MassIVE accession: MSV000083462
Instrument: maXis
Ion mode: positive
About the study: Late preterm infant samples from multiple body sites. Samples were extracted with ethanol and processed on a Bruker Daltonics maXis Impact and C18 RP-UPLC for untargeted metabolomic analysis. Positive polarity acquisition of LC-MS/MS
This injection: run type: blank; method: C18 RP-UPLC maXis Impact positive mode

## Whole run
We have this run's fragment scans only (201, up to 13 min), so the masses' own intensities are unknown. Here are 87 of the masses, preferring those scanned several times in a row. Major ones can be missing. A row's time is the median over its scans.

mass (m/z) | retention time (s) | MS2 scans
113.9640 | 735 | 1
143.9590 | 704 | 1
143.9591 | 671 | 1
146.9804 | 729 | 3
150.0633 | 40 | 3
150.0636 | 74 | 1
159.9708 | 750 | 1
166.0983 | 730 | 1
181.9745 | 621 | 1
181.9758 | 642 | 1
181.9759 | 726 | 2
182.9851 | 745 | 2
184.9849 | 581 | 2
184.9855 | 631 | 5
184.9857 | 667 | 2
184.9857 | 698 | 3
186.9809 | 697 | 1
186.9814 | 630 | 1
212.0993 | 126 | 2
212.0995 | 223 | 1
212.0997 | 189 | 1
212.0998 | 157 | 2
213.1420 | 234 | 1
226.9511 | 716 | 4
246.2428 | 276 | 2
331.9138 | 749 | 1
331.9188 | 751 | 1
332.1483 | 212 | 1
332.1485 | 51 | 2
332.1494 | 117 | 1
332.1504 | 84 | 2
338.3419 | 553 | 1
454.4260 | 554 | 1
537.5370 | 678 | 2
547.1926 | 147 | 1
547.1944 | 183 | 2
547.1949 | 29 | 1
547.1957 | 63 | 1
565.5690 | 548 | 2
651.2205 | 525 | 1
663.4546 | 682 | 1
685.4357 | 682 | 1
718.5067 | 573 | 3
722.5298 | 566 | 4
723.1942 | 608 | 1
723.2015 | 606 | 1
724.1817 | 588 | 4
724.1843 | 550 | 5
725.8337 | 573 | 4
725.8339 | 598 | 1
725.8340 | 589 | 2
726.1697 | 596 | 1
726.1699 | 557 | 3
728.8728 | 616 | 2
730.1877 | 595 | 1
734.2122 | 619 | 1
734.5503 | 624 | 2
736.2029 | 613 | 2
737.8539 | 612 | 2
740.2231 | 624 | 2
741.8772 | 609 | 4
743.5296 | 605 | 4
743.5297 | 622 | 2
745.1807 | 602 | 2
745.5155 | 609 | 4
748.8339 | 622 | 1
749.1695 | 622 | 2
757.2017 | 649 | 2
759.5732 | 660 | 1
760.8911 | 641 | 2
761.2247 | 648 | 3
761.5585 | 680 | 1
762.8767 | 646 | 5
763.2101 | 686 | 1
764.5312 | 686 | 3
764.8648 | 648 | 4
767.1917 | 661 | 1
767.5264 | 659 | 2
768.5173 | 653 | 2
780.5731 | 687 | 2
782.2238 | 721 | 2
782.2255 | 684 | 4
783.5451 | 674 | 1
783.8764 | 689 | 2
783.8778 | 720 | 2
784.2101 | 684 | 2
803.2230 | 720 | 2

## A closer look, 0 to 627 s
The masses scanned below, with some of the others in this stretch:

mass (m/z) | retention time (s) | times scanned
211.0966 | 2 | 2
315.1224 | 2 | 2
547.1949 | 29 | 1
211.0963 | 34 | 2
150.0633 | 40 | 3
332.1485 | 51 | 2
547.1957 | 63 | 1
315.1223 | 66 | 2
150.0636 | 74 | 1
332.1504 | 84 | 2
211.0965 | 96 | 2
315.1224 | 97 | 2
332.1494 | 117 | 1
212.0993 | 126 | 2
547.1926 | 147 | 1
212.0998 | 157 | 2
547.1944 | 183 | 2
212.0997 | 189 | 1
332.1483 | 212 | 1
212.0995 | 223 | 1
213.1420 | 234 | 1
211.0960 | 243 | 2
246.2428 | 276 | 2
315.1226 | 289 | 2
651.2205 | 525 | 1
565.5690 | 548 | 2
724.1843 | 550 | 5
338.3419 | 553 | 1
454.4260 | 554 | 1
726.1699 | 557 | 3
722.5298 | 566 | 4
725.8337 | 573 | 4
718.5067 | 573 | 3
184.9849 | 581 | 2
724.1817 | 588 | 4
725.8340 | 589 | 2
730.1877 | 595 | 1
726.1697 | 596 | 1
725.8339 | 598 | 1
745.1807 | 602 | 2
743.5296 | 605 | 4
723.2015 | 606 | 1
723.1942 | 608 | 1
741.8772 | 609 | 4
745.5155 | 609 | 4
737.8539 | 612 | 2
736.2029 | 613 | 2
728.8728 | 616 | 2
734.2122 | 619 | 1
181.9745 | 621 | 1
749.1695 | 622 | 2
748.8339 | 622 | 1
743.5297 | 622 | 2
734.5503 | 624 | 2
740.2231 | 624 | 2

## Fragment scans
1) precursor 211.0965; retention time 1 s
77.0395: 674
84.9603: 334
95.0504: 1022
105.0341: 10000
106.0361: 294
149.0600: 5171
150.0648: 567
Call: Fragments: 149.0600 C9H9O2+, 105.0341 C7H5O+, 95.0504 C6H7O+. Likely 2-(2-Hydroxyethoxy)ethyl benzoate, O=C(OCCOCCO)c1ccccc1 (C11H14O4, [M+H]+). Class: Benzene and substituted derivatives.
Candidates for C11H14O4 [M+H]+, with the chance of each: 0.75 2-(2-Hydroxyethoxy)ethyl benzoate, O=C(OCCOCCO)c1ccccc1 | 0.25 other

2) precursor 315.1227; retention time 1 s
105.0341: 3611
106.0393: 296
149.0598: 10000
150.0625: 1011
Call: Fragments: 149.0598 C9H9O2+, 105.0341 C7H5O+. [M+H]+ of C18H18O5; best candidate, uncertain: Diethylene glycol dibenzoate, O=C(OCCOCCOC(=O)c1ccccc1)c1ccccc1.
Candidates for C18H18O5 [M+H]+, with the chance of each: 0.56 Diethylene glycol dibenzoate, O=C(OCCOCCOC(=O)c1ccccc1)c1ccccc1 | 0.44 other

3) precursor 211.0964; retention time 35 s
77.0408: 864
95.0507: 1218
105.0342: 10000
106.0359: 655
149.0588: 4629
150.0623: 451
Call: Assigned ions: 149.0588 C9H9O2+, 105.0342 C7H5O+, 95.0507 C6H7O+. Likely 2-(2-Hydroxyethoxy)ethyl benzoate, O=C(OCCOCCO)c1ccccc1 (C11H14O4, [M+H]+). Class: Benzene and substituted derivatives.
Candidates for C11H14O4 [M+H]+, with the chance of each: 0.75 2-(2-Hydroxyethoxy)ethyl benzoate, O=C(OCCOCCO)c1ccccc1 | 0.25 other

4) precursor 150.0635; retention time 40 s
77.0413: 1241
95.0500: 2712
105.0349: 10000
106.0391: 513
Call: Ion formula C9H9O2+; adduct and structure open. The selected precursor is its M+1 isotope peak.

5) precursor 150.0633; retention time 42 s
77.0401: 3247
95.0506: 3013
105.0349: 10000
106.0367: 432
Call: Ion formula C9H9O2+; adduct and structure open. The selected precursor is its M+1 isotope peak.

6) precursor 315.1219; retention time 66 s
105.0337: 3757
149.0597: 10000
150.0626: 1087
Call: Likely Diethylene glycol dibenzoate, O=C(OCCOCCOC(=O)c1ccccc1)c1ccccc1 (C18H18O5, [M+H]+). A better scan would help confirm this.
Candidates for C18H18O5 [M+H]+, with the chance of each: 0.83 Diethylene glycol dibenzoate, O=C(OCCOCCOC(=O)c1ccccc1)c1ccccc1 | 0.17 other

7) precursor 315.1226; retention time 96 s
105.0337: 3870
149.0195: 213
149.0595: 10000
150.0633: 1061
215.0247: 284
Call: Assigned ions: 149.0595 C9H9O2+, 105.0337 C7H5O+. [M+H]+ of C18H18O5; best candidate, uncertain: Diethylene glycol dibenzoate, O=C(OCCOCCOC(=O)c1ccccc1)c1ccccc1.
Candidates for C18H18O5 [M+H]+, with the chance of each: 0.56 Diethylene glycol dibenzoate, O=C(OCCOCCOC(=O)c1ccccc1)c1ccccc1 | 0.44 other

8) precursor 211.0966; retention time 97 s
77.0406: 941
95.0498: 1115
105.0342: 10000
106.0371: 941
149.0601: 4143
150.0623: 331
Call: Likely 2-(2-Hydroxyethoxy)ethyl benzoate, O=C(OCCOCCO)c1ccccc1 (C11H14O4, [M+H]+). Class: Benzene and substituted derivatives.
Candidates for C11H14O4 [M+H]+, with the chance of each: 0.75 2-(2-Hydroxyethoxy)ethyl benzoate, O=C(OCCOCCO)c1ccccc1 | 0.25 other

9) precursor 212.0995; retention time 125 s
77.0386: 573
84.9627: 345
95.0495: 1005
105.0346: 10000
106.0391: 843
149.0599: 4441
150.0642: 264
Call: Likely 2-(2-Hydroxyethoxy)ethyl benzoate, O=C(OCCOCCO)c1ccccc1 (C11H14O4, [M+H]+). Class: Benzene and substituted derivatives. The selected precursor is its M+1 isotope peak.

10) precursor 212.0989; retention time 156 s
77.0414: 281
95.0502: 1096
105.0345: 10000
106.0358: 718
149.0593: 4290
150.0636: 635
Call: [M+H]+ of C11H14O4; best candidate, uncertain: 2-(2-Hydroxyethoxy)ethyl benzoate, O=C(OCCOCCO)c1ccccc1. The selected precursor is its M+1 isotope peak.

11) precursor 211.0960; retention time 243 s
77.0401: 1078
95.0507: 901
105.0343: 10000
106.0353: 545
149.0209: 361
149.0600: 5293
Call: Assigned product ions: 149.0600 C9H9O2+, 105.0343 C7H5O+, 95.0507 C6H7O+, 77.0401 C6H5+. Likely 2-(2-Hydroxyethoxy)ethyl benzoate, O=C(OCCOCCO)c1ccccc1 (C11H14O4, [M+H]+).
Candidates for C11H14O4 [M+H]+, with the chance of each: 0.74 2-(2-Hydroxyethoxy)ethyl benzoate, O=C(OCCOCCO)c1ccccc1 | 0.26 other

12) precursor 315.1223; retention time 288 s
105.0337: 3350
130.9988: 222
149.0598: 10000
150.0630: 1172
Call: Assigned ions: 149.0598 C9H9O2+, 105.0337 C7H5O+. [M+H]+ of C18H18O5; best candidate, uncertain: Diethylene glycol dibenzoate, O=C(OCCOCCOC(=O)c1ccccc1)c1ccccc1.
Candidates for C18H18O5 [M+H]+, with the chance of each: 0.56 Diethylene glycol dibenzoate, O=C(OCCOCCOC(=O)c1ccccc1)c1ccccc1 | 0.44 other

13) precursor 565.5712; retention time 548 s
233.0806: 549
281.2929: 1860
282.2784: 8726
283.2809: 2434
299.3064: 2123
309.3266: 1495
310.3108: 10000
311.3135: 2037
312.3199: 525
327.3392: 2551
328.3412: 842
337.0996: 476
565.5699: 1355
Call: Assigned ions: 327.3392 C20H43N2O+, 310.3108 C20H40NO+, 282.2784 C18H36NO+. [M+H]+ of C36H72N2O2; probably N-[2-(hexadecanoylamino)ethyl]octadecanamide, CCCCCCCCCCCCCCCCCC(=O)NCCNC(=O)CCCCCCCCCCCCCCC or a near isomer. Class: Fatty Acyls.

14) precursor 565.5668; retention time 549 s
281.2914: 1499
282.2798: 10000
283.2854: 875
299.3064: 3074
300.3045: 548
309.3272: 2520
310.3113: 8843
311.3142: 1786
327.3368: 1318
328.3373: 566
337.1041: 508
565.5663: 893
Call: Fragment formulas: 310.3113 C20H40NO+, 282.2798 C18H36NO+. [M+H]+ of C36H72N2O2; probably N-[2-(hexadecanoylamino)ethyl]octadecanamide, CCCCCCCCCCCCCCCCCC(=O)NCCNC(=O)CCCCCCCCCCCCCCC or a near isomer.

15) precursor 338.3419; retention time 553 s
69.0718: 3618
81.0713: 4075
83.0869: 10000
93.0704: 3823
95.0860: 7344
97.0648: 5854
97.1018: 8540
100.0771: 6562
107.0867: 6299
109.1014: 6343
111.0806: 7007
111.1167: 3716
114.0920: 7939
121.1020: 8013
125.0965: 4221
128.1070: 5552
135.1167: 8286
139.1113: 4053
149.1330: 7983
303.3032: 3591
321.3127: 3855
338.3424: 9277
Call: Neutral losses: NH3 to 321.3127, H2O + NH3 to 303.3032. Fragment formulas: 135.1167 C10H15+, 97.1018 C7H13+, 83.0869 C6H11+. Ion C22H44NO+, likely [M+H]+ of C22H43NO; structure open.

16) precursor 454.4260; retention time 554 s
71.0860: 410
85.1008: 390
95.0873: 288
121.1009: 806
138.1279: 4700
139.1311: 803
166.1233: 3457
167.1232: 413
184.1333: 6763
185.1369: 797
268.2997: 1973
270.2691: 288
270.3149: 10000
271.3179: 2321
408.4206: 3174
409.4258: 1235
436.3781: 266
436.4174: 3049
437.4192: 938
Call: Neutral losses: H2O to 436.4174, CH2O2 to 408.4206. Fragments: 270.3149 C18H40N+, 184.1333 C10H18NO2+, 138.1279 C9H16N+. Tentatively 10-(octadecylamino)-10-oxodecanoic acid, CCCCCCCCCCCCCCCCCCNC(=O)CCCCCCCCC(=O)O or a related isomer (C28H55NO3, [M+H]+).

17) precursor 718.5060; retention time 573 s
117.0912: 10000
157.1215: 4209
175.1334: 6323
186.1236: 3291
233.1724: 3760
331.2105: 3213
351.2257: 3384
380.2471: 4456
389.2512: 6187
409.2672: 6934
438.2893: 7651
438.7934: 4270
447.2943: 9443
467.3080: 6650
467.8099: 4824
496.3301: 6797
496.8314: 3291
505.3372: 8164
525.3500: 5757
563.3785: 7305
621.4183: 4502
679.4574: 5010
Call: Formula candidates: C38H73NO9P+ 0.15. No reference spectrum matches.

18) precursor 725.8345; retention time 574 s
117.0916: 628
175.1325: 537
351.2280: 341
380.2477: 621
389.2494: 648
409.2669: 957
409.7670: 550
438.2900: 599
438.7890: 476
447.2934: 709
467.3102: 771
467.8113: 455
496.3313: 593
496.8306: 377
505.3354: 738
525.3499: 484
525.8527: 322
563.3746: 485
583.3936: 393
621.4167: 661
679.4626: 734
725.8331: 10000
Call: No formula scored well. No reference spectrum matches.

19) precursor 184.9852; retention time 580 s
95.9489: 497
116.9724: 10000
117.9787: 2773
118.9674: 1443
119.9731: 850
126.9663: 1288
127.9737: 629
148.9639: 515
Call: Likely inorganic or metal-containing ion.

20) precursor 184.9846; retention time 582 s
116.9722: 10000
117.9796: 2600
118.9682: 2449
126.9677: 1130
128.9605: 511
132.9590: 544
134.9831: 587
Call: Likely inorganic or metal-containing ion.

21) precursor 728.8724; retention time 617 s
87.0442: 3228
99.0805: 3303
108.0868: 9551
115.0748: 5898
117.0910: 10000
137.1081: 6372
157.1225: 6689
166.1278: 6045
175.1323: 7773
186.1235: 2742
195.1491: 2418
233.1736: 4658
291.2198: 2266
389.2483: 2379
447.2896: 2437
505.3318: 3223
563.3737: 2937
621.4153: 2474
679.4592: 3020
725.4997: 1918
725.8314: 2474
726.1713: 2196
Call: Low-mass fragments fit 137.1081 C8H13N2+, 87.0442 C4H7O2+. No formula scored well. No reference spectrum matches.

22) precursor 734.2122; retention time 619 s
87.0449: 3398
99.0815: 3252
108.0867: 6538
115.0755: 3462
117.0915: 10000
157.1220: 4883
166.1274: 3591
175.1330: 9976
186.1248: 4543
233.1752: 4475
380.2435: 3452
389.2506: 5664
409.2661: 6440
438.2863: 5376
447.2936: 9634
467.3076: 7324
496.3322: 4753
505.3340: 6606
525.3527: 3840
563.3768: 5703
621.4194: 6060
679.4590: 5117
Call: Low-mass fragments fit 87.0449 C4H7O2+. No formula scored well. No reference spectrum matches.

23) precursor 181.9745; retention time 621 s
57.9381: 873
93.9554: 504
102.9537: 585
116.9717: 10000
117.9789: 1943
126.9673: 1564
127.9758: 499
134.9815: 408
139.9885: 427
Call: Likely inorganic or metal-containing ion.

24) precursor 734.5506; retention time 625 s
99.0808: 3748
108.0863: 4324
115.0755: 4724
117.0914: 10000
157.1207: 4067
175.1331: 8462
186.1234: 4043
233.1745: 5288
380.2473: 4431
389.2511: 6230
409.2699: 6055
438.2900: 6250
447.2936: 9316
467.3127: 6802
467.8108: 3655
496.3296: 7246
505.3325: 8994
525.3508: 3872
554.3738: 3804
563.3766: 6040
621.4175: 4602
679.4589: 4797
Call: No formula scored well. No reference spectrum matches.

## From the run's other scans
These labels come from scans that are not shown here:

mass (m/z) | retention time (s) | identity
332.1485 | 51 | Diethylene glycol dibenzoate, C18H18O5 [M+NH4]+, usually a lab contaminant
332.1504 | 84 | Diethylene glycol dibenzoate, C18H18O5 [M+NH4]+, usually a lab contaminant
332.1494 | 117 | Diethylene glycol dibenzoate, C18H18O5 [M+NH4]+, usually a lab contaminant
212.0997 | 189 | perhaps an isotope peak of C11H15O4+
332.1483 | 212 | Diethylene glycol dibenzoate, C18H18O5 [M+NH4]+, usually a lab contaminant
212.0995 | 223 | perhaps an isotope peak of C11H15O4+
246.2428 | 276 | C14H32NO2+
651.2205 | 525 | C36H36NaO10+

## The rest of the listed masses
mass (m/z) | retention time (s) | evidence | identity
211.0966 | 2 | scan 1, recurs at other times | likely 2-(2-Hydroxyethoxy)ethyl benzoate, C11H14O4 [M+H]+, usually a lab contaminant (perhaps background, or a peak's tail)
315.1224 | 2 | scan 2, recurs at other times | tentatively Diethylene glycol dibenzoate, C18H18O5 [M+H]+, usually a lab contaminant (perhaps background, or a peak's tail)
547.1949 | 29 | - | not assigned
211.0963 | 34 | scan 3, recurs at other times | likely 2-(2-Hydroxyethoxy)ethyl benzoate, C11H14O4 [M+H]+, usually a lab contaminant (perhaps background, or a peak's tail)
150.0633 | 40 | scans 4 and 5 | perhaps an isotope peak of C9H9O2+
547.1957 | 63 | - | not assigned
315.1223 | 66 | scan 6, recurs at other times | likely Diethylene glycol dibenzoate, C18H18O5 [M+H]+, usually a lab contaminant (perhaps background, or a peak's tail)
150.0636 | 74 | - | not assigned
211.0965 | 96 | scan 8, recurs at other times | likely 2-(2-Hydroxyethoxy)ethyl benzoate, C11H14O4 [M+H]+, usually a lab contaminant (perhaps background, or a peak's tail)
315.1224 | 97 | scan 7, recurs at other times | tentatively Diethylene glycol dibenzoate, C18H18O5 [M+H]+, usually a lab contaminant (perhaps background, or a peak's tail)
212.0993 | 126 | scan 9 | perhaps an isotope peak of C11H15O4+
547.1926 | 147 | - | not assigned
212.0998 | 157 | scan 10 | perhaps an isotope peak of C11H15O4+
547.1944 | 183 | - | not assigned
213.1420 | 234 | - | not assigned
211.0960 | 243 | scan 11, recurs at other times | likely 2-(2-Hydroxyethoxy)ethyl benzoate, C11H14O4 [M+H]+, usually a lab contaminant (perhaps background, or a peak's tail)
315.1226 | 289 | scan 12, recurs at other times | tentatively Diethylene glycol dibenzoate, C18H18O5 [M+H]+, usually a lab contaminant (perhaps background, or a peak's tail)
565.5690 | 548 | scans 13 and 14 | likely N-[2-(hexadecanoylamino)ethyl]octadecanamide or an isomer, C36H72N2O2 [M+H]+, usually a lab contaminant
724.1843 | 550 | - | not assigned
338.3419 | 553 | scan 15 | probably C22H43NO [M+H]+
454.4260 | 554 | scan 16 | tentatively 10-(octadecylamino)-10-oxodecanoic acid or an isomer, C28H55NO3 [M+H]+, usually a lab contaminant
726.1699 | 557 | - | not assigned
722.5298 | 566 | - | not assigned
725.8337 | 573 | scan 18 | not assigned
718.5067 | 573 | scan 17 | not assigned
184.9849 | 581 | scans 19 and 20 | probably an inorganic or metal-containing ion
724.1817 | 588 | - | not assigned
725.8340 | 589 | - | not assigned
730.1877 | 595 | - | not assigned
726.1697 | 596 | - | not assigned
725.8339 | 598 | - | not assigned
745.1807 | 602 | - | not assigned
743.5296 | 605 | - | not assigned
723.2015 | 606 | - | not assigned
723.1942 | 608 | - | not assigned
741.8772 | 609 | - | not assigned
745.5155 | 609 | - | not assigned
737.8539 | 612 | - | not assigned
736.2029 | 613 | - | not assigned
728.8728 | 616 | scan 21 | not assigned
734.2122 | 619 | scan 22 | not assigned
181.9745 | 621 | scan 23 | probably an inorganic or metal-containing ion
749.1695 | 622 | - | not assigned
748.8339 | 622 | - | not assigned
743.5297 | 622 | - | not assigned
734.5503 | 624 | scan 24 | not assigned
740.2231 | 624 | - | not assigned